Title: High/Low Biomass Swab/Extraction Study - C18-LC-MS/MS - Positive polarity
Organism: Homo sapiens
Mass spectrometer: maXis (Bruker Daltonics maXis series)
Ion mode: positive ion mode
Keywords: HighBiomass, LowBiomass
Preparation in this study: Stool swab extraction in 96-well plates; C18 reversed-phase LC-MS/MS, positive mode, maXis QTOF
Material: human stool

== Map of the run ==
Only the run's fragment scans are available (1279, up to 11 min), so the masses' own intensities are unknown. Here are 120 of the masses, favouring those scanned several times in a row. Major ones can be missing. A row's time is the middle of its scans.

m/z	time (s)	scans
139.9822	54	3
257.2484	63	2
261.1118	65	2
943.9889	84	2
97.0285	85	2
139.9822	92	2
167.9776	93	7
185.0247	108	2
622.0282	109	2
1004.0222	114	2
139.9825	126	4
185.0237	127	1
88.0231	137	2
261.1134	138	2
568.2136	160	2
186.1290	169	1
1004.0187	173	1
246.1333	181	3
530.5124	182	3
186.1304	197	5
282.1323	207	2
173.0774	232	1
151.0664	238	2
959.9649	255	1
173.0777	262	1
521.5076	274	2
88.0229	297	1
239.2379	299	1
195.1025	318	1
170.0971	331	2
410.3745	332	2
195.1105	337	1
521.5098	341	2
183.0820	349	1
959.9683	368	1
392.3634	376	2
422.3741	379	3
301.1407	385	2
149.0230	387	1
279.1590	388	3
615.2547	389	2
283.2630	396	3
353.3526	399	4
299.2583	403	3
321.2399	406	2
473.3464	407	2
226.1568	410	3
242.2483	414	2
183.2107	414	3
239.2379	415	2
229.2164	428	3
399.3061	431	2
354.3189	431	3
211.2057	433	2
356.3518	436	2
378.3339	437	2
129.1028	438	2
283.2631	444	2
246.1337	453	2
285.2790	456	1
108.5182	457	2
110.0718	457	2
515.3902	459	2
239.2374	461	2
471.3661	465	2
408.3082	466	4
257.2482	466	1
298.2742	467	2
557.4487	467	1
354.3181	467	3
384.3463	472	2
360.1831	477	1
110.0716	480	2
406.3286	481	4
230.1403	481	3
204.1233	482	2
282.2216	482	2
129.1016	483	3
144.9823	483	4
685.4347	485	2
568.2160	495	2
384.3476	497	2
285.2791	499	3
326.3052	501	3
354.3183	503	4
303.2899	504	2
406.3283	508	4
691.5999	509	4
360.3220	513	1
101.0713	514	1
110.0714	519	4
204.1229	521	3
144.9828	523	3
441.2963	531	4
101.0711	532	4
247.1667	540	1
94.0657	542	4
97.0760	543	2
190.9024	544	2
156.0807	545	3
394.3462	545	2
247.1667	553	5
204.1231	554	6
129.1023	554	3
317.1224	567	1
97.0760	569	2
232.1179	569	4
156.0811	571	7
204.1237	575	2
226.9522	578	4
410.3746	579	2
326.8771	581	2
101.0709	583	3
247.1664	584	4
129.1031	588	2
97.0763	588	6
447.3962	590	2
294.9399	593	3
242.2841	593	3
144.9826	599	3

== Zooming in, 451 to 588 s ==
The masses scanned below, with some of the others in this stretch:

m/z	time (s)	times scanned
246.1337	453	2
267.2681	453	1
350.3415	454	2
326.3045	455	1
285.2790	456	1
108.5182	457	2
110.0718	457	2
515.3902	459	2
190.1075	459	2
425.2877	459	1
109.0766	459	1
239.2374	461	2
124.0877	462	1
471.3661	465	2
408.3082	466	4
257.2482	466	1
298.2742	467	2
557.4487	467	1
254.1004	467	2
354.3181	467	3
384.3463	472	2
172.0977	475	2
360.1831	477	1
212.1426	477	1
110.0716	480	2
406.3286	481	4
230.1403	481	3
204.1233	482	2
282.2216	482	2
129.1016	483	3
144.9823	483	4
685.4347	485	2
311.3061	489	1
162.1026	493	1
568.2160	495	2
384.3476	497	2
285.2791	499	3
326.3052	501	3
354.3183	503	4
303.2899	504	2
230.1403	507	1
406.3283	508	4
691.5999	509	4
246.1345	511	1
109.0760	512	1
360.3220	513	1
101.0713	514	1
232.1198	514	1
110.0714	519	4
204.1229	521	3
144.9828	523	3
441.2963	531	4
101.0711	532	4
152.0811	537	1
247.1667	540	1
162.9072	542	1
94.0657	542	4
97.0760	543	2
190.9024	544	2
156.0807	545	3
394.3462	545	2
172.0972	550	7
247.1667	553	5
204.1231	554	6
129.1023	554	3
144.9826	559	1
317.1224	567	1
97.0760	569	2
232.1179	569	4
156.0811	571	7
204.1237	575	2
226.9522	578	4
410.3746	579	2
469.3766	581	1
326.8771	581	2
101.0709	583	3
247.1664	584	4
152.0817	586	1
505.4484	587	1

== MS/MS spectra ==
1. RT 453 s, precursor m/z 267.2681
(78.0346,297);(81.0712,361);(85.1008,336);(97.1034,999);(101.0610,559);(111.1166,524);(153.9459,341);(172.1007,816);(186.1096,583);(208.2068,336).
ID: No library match. No confident formula. Small ions: 111.1166 C8H15+, 85.1008 C6H13+, 81.0712 C6H9+.

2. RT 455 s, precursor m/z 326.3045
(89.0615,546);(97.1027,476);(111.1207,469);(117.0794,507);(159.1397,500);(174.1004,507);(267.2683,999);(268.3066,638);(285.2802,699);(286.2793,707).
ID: Ion formula probably C20H40NO2+. Much of the strong signal is not assigned to this ion.

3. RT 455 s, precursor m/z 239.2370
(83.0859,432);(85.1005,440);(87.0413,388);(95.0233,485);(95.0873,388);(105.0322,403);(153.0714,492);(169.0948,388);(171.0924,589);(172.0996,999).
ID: Ion formula probably C16H31O+. This scan alone may not settle the call. Much of the strong signal is not assigned to this ion.

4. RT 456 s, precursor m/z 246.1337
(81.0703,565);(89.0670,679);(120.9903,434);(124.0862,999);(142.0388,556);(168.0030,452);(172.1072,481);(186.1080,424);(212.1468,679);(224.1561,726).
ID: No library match. No confident formula. Neutral losses: H2S to 212.1468. Small ions: 81.0703 C6H9+.

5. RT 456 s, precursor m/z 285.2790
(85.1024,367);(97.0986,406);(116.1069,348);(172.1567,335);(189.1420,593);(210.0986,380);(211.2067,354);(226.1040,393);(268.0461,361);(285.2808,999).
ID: Ion formula probably C18H37O2+. Much of the strong signal is not assigned to this ion.

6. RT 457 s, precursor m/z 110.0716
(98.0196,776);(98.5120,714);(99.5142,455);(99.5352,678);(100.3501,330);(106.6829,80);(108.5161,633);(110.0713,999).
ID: Ion formula probably C5H8N3+. This scan alone may not settle the call. Much of the strong signal is not assigned to this ion.

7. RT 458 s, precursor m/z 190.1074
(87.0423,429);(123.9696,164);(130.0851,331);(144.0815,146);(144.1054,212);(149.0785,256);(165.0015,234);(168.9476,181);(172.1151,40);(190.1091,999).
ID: Ion formula probably C8H16NO4+.

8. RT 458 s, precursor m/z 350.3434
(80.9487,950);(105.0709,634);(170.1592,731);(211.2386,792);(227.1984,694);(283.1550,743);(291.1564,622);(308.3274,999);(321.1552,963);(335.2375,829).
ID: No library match. No confident formula. Small ions: 105.0709 C8H9+.

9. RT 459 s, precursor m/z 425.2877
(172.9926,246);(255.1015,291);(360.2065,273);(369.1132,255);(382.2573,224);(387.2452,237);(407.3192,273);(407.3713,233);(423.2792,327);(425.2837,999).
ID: Ion formula probably C22H42NaO6+. Another ion of the same compound would help confirm this. Much of the strong signal is not assigned to this ion.

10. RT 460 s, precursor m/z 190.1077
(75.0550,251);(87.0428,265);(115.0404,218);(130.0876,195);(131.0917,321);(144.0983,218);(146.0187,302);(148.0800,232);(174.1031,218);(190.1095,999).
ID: Ion formula probably C8H16NO4+.

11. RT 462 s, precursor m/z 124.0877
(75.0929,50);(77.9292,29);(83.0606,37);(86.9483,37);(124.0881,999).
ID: Ion formula probably C6H10N3+. This scan alone may not settle the call.

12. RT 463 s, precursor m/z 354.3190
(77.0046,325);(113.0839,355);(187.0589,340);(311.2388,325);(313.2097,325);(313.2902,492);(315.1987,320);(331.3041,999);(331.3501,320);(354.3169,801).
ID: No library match. No confident formula.

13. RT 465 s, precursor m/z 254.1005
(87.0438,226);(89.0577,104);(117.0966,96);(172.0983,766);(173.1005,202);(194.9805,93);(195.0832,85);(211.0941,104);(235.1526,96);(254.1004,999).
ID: Ion formula probably C10H17NNaO5+. Estimated probability 0.57.
Candidates for C10H17NO5 [M+Na]+, with the chance of each:
  2-[acetyl(2-acetyloxyethyl)amino]ethyl acetate, CC(=O)OCCN(CCOC(C)=O)C(C)=O, p=0.38
  other, p=0.62
Peak assignments:
  87.0438 = C4H7O2+
  172.0983 = C8H14NO3+ loss of C2H3NaO2
  211.0941 = C9H16NaO4+ loss of HNCO
  254.1004 = C10H17NNaO5+ (precursor)

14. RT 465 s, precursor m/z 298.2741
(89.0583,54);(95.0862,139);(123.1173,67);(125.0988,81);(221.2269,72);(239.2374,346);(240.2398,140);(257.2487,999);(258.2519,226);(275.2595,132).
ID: The ion is C18H36NO2+. Estimated probability 0.95.
Peak assignments:
  95.0862 = C7H11+
  123.1173 = C9H15+
  221.2269 = C16H29+ loss of C2H7NO2
  239.2374 = C16H31O+ loss of C2H5NO
  257.2487 = C16H33O2+ loss of C2H3N

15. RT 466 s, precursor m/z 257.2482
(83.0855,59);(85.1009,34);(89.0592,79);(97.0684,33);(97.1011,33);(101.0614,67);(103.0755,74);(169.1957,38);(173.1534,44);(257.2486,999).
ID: The ion is C16H33O2+.

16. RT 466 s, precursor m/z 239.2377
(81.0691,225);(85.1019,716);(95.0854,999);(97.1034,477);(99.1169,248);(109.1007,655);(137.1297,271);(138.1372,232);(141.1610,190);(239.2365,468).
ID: Ion formula probably C16H31O+.

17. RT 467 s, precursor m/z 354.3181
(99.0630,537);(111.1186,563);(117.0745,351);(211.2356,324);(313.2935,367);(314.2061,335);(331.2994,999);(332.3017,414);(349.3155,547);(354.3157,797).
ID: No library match. No confident formula.

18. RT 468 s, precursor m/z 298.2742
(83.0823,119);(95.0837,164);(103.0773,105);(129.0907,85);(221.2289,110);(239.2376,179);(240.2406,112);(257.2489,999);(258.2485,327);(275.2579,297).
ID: Ion formula probably C18H36NO2+. This scan alone may not settle the call.

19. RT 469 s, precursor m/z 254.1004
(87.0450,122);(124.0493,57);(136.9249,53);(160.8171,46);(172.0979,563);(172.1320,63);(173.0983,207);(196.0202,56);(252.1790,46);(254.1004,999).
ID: Ion formula probably C10H17NNaO5+. Estimated probability 0.57.
Candidates for C10H17NO5 [M+Na]+, with the chance of each:
  2-[acetyl(2-acetyloxyethyl)amino]ethyl acetate, CC(=O)OCCN(CCOC(C)=O)C(C)=O, p=0.38
  other, p=0.62
Peak assignments:
  87.0450 = C4H7O2+
  172.0979 = C8H14NO3+ loss of C2H3NaO2
  196.0202 = C6H7NNaO5+ loss of C4H10
  254.1004 = C10H17NNaO5+ (precursor)

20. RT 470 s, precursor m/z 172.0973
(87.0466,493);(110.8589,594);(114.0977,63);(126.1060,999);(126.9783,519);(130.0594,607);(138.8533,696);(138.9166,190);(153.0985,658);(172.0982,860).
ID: Ion formula probably C8H14NO3+. This scan alone may not settle the call. Much of the strong signal is not assigned to this ion.

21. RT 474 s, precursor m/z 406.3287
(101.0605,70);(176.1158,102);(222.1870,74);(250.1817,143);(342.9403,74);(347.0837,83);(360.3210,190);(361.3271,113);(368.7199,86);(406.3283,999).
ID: Ion formula probably C23H45NNaO3+. Another ion of the same compound would help confirm this.

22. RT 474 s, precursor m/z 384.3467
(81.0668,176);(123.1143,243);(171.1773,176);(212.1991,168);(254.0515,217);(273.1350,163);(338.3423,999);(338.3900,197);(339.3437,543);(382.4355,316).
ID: Ion formula probably C23H46NO3+. Much of the strong signal is not assigned to this ion.

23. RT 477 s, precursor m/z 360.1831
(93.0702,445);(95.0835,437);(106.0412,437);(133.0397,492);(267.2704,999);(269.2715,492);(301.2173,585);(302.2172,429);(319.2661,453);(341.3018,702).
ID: Ion formula probably C20H26NO5+. This scan alone may not settle the call. Much of the strong signal is not assigned to this ion.

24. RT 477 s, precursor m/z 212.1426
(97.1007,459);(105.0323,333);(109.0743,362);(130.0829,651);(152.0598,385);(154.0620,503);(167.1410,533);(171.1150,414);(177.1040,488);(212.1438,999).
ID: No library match. No confident formula. Neutral losses: H2O + NH3 to 177.1040.

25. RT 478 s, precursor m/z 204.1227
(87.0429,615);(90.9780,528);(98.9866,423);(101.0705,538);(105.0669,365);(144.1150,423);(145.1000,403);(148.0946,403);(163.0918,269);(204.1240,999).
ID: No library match. No confident formula. Small ions: 87.0429 C4H7O2+.

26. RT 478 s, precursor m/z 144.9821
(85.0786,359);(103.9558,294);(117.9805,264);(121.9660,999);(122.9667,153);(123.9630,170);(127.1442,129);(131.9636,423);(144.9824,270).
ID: Reads as inorganic or metal-containing ion. Estimated probability 0.80.

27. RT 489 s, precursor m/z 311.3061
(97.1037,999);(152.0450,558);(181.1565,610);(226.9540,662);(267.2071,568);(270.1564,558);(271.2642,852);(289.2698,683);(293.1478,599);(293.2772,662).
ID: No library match. No confident formula.

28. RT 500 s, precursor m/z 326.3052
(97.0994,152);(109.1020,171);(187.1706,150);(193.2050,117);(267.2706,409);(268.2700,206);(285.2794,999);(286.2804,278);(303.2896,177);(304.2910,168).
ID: The ion is C20H40NO2+. Estimated probability 0.98.
Peak assignments:
  109.1020 = C8H13+
  187.1706 = C11H23O2+
  267.2706 = C18H35O+ loss of C2H5NO
  285.2794 = C18H37O2+ loss of C2H3N

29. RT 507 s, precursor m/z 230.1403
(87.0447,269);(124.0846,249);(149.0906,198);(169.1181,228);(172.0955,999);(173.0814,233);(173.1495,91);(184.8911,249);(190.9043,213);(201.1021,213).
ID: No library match. Tentative formulas, best first: C11H20NO4+, score 0.19. Small ions: 87.0447 C4H7O2+.

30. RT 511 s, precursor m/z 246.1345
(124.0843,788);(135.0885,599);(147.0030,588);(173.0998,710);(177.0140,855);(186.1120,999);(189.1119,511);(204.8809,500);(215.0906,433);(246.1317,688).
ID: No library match. No confident formula. Neutral losses: CH5N to 215.0906, C2H4O2 to 186.1120.

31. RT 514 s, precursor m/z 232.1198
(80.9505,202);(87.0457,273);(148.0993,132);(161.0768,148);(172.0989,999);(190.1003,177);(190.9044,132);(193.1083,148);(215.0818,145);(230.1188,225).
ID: Ion formula probably C10H18NO5+. Another ion of the same compound would help confirm this. Much of the strong signal is not assigned to this ion.

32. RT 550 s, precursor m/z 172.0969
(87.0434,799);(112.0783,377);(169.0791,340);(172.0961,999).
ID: The ion is C8H14NO3+. Estimated probability 0.91.
Peak assignments:
  87.0434 = C4H7O2+ loss of C4H7NO
  172.0961 = C8H14NO3+ (precursor)

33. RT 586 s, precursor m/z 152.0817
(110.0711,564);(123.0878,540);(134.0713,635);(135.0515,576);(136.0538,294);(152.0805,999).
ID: Ion C7H10N3O+, likely [M+H]+ of C7H9N3O; structure open.

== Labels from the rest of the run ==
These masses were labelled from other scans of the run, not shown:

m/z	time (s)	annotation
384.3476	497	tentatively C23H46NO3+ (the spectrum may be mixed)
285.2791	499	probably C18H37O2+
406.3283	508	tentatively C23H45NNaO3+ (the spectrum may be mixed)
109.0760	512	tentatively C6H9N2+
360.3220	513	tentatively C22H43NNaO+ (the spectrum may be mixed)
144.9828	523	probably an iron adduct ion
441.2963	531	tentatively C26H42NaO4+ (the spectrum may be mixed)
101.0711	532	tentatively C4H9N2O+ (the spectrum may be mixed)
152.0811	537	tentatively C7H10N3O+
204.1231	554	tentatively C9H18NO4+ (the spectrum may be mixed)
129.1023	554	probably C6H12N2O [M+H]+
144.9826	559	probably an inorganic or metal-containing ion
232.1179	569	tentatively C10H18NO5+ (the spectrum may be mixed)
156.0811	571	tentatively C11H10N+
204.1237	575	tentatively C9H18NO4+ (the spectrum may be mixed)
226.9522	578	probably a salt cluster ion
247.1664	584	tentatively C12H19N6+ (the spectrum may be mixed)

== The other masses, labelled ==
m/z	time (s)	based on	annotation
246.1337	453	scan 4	not assigned
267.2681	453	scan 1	not assigned
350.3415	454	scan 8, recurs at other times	not assigned (perhaps background, or a peak's tail)
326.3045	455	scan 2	tentatively C20H40NO2+ (the spectrum may be mixed)
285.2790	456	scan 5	tentatively C18H37O2+ (the spectrum may be mixed)
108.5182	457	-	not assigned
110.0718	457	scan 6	tentatively C5H8N3+ (the spectrum may be mixed)
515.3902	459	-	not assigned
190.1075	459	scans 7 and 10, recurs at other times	tentatively C8H16NO4+ (perhaps background, or a peak's tail)
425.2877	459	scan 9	tentatively C22H42NaO6+ (the spectrum may be mixed)
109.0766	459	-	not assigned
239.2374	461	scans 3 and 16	tentatively C16H31O+ (the spectrum may be mixed)
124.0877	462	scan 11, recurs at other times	tentatively C6H10N3+ (perhaps background, or a peak's tail)
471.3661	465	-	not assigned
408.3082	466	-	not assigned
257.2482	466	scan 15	probably C16H33O2+
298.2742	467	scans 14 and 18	C18H36NO2+
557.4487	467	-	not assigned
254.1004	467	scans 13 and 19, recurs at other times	tentatively C10H17NNaO5+ (perhaps background, or a peak's tail)
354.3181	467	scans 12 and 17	not assigned
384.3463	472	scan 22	tentatively C23H46NO3+ (the spectrum may be mixed)
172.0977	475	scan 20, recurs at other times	tentatively C8H14NO3+ (the spectrum may be mixed) (perhaps background, or a peak's tail)
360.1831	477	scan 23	tentatively C20H26NO5+ (the spectrum may be mixed)
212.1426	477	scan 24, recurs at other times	not assigned (perhaps background, or a peak's tail)
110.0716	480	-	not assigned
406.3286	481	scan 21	tentatively C23H45NNaO3+
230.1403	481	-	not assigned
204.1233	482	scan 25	not assigned
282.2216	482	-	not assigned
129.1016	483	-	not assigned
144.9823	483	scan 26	probably an inorganic or metal-containing ion
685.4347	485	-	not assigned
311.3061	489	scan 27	not assigned
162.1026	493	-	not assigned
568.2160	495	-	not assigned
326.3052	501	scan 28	C20H40NO2+
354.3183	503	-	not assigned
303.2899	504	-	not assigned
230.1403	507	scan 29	not assigned
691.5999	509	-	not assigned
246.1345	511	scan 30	not assigned
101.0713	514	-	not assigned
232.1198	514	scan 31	tentatively C10H18NO5+ (the spectrum may be mixed)
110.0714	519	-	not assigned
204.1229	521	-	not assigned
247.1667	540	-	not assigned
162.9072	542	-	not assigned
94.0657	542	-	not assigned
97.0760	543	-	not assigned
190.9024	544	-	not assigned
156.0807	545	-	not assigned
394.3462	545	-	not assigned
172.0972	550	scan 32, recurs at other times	C8H14NO3+ (perhaps background, or a peak's tail)
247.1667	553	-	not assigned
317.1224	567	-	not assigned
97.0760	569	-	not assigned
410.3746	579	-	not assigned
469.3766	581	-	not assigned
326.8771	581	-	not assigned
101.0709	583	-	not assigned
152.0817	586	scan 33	probably C7H9N3O [M+H]+
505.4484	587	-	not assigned